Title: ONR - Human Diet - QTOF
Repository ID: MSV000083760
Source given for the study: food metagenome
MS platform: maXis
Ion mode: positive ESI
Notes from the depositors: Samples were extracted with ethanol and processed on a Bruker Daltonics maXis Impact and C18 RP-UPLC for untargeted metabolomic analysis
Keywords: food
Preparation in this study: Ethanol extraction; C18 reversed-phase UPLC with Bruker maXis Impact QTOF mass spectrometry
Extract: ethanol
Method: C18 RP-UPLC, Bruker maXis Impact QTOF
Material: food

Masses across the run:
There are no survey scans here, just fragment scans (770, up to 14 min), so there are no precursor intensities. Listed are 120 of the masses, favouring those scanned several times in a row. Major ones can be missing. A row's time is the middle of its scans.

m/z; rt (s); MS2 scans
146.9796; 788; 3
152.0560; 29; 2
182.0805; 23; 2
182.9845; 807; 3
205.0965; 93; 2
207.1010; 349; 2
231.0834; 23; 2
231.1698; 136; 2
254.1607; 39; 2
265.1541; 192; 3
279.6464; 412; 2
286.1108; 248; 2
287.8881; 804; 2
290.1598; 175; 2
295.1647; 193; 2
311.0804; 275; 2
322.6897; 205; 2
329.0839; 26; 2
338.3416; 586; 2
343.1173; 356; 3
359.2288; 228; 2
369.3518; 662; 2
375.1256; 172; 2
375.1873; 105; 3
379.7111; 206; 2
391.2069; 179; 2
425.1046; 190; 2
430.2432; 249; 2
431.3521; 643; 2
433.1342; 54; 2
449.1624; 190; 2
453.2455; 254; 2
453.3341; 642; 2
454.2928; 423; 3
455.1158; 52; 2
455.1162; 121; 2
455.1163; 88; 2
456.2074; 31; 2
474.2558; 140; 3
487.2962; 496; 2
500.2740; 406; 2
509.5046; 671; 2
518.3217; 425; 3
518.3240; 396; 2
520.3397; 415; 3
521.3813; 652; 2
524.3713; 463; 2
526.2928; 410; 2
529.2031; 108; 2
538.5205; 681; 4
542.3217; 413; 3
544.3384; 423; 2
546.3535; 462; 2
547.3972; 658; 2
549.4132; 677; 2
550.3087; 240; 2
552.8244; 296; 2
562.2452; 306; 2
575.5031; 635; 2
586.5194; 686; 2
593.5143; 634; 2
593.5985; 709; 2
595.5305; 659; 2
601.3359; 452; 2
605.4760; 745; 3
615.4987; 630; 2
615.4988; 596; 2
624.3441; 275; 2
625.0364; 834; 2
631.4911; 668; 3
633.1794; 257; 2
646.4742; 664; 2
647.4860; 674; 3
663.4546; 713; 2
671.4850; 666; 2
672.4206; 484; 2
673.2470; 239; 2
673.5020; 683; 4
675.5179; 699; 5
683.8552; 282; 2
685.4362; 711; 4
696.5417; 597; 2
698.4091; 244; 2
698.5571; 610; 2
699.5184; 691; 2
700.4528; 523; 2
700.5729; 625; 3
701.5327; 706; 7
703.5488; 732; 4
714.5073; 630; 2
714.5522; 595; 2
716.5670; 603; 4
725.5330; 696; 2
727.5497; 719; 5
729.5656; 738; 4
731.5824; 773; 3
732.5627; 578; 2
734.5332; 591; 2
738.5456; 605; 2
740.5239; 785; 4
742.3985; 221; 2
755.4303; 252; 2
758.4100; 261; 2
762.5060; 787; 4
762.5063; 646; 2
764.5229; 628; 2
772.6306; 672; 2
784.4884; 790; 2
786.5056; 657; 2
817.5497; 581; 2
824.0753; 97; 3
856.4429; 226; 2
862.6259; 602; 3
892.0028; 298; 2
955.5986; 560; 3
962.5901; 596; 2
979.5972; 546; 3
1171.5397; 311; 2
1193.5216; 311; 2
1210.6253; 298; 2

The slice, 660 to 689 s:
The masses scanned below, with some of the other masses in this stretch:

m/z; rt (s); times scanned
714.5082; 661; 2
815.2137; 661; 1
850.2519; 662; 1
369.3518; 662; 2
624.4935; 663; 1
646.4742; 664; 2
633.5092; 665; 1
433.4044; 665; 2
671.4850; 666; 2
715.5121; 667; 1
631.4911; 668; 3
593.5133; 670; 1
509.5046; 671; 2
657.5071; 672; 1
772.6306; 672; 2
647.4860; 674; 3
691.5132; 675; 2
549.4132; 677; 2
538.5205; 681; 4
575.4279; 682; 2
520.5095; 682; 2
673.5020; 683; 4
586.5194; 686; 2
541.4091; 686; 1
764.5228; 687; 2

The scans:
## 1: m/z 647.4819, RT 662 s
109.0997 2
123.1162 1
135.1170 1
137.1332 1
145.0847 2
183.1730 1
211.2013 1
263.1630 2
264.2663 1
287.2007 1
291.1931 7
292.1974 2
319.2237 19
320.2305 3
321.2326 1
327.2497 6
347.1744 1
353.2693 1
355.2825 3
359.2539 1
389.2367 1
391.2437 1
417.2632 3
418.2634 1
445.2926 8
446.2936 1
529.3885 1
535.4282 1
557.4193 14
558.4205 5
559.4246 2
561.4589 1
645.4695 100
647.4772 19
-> Tentative composition C37H68NaO7+. A better scan would help confirm this.

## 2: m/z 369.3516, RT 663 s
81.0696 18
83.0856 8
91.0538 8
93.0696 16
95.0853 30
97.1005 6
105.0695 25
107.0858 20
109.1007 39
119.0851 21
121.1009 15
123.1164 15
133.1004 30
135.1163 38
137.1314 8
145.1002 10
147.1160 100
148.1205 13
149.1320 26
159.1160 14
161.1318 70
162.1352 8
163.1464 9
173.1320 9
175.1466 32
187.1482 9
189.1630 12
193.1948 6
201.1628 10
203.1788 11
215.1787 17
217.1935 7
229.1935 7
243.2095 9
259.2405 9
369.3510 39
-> Composition C27H45+; not identified further. Likely class: Steroids and steroid derivatives.
Peak formulas, by exact mass:
  81.0696 C6H9+
  83.0856 C6H11+
  91.0538 C7H7+
  93.0696 C7H9+
  95.0853 C7H11+
  97.1005 C7H13+
  105.0695 C8H9+
  107.0858 C8H11+
  109.1007 C8H13+
  119.0851 C9H11+
  121.1009 C9H13+
  123.1164 C9H15+
  133.1004 C10H13+
  135.1163 C10H15+
  137.1314 C10H17+
  145.1002 C11H13+
  147.1160 C11H15+
  149.1320 C11H17+
  159.1160 C12H15+
  161.1318 C12H17+
  173.1320 C13H17+ (C14H28 lost)
  175.1466 C13H19+ (C14H26 lost)
  187.1482 C14H19+ (C13H26 lost)
  189.1630 C14H21+ (C13H24 lost)
  193.1948 C14H25+ (C13H20 lost)
  201.1628 C15H21+ (C12H24 lost)
  203.1788 C15H23+ (C12H22 lost)
  215.1787 C16H23+ (C11H22 lost)
  217.1935 C16H25+ (C11H20 lost)
  229.1935 C17H25+ (C10H20 lost)
  243.2095 C18H27+ (C9H18 lost)
  259.2405 C19H31+ (C8H14 lost)
  369.3510 precursor

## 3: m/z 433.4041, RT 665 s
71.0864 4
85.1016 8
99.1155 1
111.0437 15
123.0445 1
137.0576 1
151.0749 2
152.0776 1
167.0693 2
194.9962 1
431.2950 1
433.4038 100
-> Candidate ion formulas, none certain: C29H53O2+ 0.75. Assuming C29H53O2+: assigned product ions: 151.0749 C9H11O2+, 123.0445 C7H7O2+, 111.0437 C6H7O2+, 99.1155 C7H15+, 85.1016 C6H13+.

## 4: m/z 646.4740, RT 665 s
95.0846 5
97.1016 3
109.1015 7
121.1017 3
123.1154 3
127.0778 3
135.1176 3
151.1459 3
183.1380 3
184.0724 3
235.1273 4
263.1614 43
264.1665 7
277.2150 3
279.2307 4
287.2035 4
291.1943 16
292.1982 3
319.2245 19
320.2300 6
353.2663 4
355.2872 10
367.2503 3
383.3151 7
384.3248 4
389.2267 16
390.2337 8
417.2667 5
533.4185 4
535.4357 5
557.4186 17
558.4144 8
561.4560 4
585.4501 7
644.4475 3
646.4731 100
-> Low-mass fragments fit 109.1015 C8H13+, 97.1016 C7H13+, 95.0846 C7H11+.

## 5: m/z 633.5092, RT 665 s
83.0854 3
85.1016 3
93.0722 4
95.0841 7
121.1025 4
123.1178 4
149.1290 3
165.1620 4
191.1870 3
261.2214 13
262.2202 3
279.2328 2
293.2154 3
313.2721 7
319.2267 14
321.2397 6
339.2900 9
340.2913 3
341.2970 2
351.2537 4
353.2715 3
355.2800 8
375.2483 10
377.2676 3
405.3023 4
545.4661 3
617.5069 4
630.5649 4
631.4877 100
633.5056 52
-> Ion C39H69O6+, likely [M+H]+ of C39H68O6; structure open.

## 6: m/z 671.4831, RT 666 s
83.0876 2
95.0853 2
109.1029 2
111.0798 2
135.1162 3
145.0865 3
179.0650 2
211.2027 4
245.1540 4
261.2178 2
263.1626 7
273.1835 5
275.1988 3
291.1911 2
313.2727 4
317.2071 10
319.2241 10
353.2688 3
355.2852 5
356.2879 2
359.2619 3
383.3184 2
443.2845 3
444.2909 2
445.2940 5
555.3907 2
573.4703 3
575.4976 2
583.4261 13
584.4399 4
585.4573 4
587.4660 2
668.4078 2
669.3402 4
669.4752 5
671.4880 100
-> Low-mass fragments fit 135.1162 C10H15+, 95.0853 C7H11+.

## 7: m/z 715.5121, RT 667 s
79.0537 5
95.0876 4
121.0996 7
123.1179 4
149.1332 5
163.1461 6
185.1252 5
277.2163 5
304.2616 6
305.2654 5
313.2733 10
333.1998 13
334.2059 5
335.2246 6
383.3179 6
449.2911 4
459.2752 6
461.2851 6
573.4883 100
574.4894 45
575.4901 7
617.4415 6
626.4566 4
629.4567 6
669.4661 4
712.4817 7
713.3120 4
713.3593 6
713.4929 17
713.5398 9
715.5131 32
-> Tentative composition C39H73NO8P+. What was isolated is the M+1 isotope of that ion.

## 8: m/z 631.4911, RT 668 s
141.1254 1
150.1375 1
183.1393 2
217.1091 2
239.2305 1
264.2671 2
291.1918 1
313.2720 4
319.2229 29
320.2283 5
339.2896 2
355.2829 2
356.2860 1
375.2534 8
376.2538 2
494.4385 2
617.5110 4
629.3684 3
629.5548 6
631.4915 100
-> Ion C37H68NaO6+, likely [M+Na]+ of C37H68O6; structure open. Likely class: Glycerolipids.
Peak formulas, by exact mass:
  291.1918 C16H28NaO3+
  313.2720 C19H37O3+
  319.2229 C18H32NaO3+
  339.2896 C21H39O3+
  355.2829 C21H39O4+
  631.4915 precursor

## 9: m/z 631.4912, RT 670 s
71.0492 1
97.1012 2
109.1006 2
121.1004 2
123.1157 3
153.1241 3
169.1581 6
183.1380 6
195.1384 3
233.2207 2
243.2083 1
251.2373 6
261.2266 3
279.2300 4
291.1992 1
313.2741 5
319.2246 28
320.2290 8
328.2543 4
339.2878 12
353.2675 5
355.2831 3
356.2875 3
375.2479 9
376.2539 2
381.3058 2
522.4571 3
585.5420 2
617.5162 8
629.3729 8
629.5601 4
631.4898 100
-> Ion C37H68NaO6+, likely [M+Na]+ of C37H68O6; structure open. Likely class: Glycerolipids.
Peak formulas, by exact mass:
  71.0492 C4H7O+
  97.1012 C7H13+
  109.1006 C8H13+
  121.1004 C9H13+
  123.1157 C9H15+
  153.1241 C8H18NaO+
  169.1581 C11H21O+
  183.1380 C11H19O2+
  279.2300 C18H31O2+
  313.2741 C19H37O3+
  339.2878 C21H39O3+
  353.2675 C21H37O4+
  355.2831 C21H39O4+
  375.2479 C21H36NaO4+
  631.4898 precursor

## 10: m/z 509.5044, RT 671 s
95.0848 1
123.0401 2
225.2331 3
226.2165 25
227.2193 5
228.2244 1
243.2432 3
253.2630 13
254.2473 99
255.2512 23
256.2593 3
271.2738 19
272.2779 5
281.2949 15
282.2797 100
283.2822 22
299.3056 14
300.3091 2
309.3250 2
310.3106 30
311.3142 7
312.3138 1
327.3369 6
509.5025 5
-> Composition C32H65N2O2+; not identified further. Likely class: Fatty Acyls.
Peak formulas, by exact mass:
  226.2165 C14H28NO+
  253.2630 C16H33N2+
  254.2473 C16H32NO+
  271.2738 C16H35N2O+
  281.2949 C18H37N2+
  299.3056 C18H39N2O+
  310.3106 C20H40NO+ (C12H25NO lost)
  327.3369 C20H43N2O+ (C12H22O lost)
  509.5025 precursor

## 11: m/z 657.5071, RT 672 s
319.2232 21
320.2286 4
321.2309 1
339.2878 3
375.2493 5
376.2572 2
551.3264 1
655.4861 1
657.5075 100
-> Tentative composition C39H70NaO6+.
Peak formulas, by exact mass:
  319.2232 C18H32NaO3+
  339.2878 C21H39O3+
  375.2493 C21H36NaO4+
  657.5075 precursor

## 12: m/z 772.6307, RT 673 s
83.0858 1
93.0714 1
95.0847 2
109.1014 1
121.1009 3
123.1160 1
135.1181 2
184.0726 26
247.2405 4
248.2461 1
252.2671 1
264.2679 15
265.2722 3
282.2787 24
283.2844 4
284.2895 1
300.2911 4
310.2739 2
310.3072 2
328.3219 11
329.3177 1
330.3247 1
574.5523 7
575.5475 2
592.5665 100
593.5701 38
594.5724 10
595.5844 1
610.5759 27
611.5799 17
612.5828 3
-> Ion C44H86NO9+, likely [M+H]+ of C44H85NO9; structure open. Likely class: Sphingolipids.
Peak formulas, by exact mass:
  264.2679 C18H34N+
  282.2787 C18H36NO+
  574.5523 C38H72NO2+ (C6H14O7 lost)
  592.5665 C38H74NO3+ (C6H12O6 lost)
  610.5759 C38H76NO4+ (C6H10O5 lost)

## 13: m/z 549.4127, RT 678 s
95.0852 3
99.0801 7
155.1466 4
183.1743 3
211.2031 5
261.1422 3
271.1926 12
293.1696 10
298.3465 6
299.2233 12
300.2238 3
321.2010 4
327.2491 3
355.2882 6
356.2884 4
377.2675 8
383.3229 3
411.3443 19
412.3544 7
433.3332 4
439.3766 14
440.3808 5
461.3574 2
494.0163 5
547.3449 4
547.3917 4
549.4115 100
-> Composition C31H58NaO6+; not identified further. A better scan would help confirm this.

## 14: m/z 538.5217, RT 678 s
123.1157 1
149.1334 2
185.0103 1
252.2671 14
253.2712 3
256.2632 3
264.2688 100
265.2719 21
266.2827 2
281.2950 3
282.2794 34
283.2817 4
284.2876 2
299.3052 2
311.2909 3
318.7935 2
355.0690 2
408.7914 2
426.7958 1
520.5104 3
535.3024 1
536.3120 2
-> Lipid: Cer 18:1;O2/16:0 (C34H67NO3, [M+H]+).
Peak formulas, by exact mass:
  252.2671 C17H34N+
  264.2688 C18H34N+
  282.2794 C18H36NO+

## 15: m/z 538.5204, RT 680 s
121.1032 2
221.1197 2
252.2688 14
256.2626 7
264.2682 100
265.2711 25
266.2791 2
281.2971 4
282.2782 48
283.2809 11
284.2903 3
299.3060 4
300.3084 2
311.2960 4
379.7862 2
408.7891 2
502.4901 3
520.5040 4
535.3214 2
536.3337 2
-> Cer 18:1;O2/16:0, C34H67NO3, [M+H]+; ceramide by its class-specific fragments. Double-bond positions are not determined.
Peak formulas, by exact mass:
  252.2688 C17H34N+
  256.2626 C16H34NO+
  264.2682 C18H34N+
  282.2782 C18H36NO+

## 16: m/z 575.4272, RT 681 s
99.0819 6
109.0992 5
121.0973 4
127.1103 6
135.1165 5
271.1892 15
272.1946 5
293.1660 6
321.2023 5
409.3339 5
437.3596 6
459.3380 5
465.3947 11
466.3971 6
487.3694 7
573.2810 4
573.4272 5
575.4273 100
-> Composition C33H60NaO6+; not identified further. A better scan would help confirm this.

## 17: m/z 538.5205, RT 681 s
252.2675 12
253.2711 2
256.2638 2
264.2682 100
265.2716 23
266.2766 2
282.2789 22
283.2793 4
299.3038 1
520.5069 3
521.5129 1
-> ceramide; Cer 18:1;O2/16:0; C34H67NO3; [M+H]+. Double-bond positions are not determined.
Peak formulas, by exact mass:
  252.2675 C17H34N+
  264.2682 C18H34N+
  282.2789 C18H36NO+

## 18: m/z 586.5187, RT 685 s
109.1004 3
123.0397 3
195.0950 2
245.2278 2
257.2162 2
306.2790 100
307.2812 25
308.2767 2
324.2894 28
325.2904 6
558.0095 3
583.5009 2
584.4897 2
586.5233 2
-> Ion C38H68NO3+, likely [M+H]+ of C38H67NO3; structure open.
Ranked candidates for C38H67NO3 [M+H]+:
  CCCCCC=CCC=CCCCCCCCC(=O)NCCOC(=O)CCCCCCCC=CCC=CCCCCC (in silico), p=18%
  CCCCCC=CCC=CCCCCCCCC(=O)N(CCO)C(=O)CCCCCCCC=CCC=CCCCCC, p=4%
  none of these, p=78%
Peak formulas, by exact mass:
  306.2790 C20H36NO+
  324.2894 C20H38NO2+
  586.5233 precursor

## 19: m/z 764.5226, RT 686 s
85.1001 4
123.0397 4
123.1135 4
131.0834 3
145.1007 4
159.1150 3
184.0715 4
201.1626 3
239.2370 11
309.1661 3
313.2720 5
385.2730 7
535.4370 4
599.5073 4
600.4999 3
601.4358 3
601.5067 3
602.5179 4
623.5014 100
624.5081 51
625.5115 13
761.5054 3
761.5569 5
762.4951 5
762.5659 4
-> PE 38:6, C43H74NO8P, [M+H]+; phosphatidylethanolamine by its class-specific fragments.
Peak formulas, by exact mass:
  145.1007 C11H13+
  239.2370 C16H31O+
  313.2720 C19H37O3+
  385.2730 C25H37O3+
  623.5014 C41H67O4+ (C2H8NO4P lost)
  624.5081 C37H71NO4P+ (C6H4O4 lost)

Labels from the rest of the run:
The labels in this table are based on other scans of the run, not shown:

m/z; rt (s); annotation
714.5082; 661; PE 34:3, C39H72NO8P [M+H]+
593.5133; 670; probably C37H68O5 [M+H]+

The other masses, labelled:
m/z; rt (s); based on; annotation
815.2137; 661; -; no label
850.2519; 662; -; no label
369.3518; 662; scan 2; C27H45+
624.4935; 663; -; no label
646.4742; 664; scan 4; no label
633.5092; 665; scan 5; probably C39H68O6 [M+H]+
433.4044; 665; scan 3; no label
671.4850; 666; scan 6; no label
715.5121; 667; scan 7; perhaps an isotope peak of C39H73NO8P+
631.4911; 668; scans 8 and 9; probably C37H68O6 [M+Na]+
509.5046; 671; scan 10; C32H65N2O2+
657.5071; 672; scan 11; tentatively C39H70NaO6+
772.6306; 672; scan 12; probably C44H85NO9 [M+H]+
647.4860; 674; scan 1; tentatively C37H68NaO7+
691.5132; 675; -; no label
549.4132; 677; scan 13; probably C31H58NaO6+
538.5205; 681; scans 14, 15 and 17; Cer 18:1;O2/16:0, C34H67NO3 [M+H]+
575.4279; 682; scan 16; probably C33H60NaO6+
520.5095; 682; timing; probably [M+H-H2O]+ of the molecule that gives 538.5205 (Cer 18:1;O2/16:0)
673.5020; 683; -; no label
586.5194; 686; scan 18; probably C38H67NO3 [M+H]+
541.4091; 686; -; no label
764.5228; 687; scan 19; PE 38:6, C43H74NO8P [M+H]+

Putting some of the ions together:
- At 681 s, 2 masses probably come from one molecule, Cer 18:1;O2/16:0 (C34H67NO3): 538.5205 [M+H]+ and 520.5095 [M+H-H2O]+.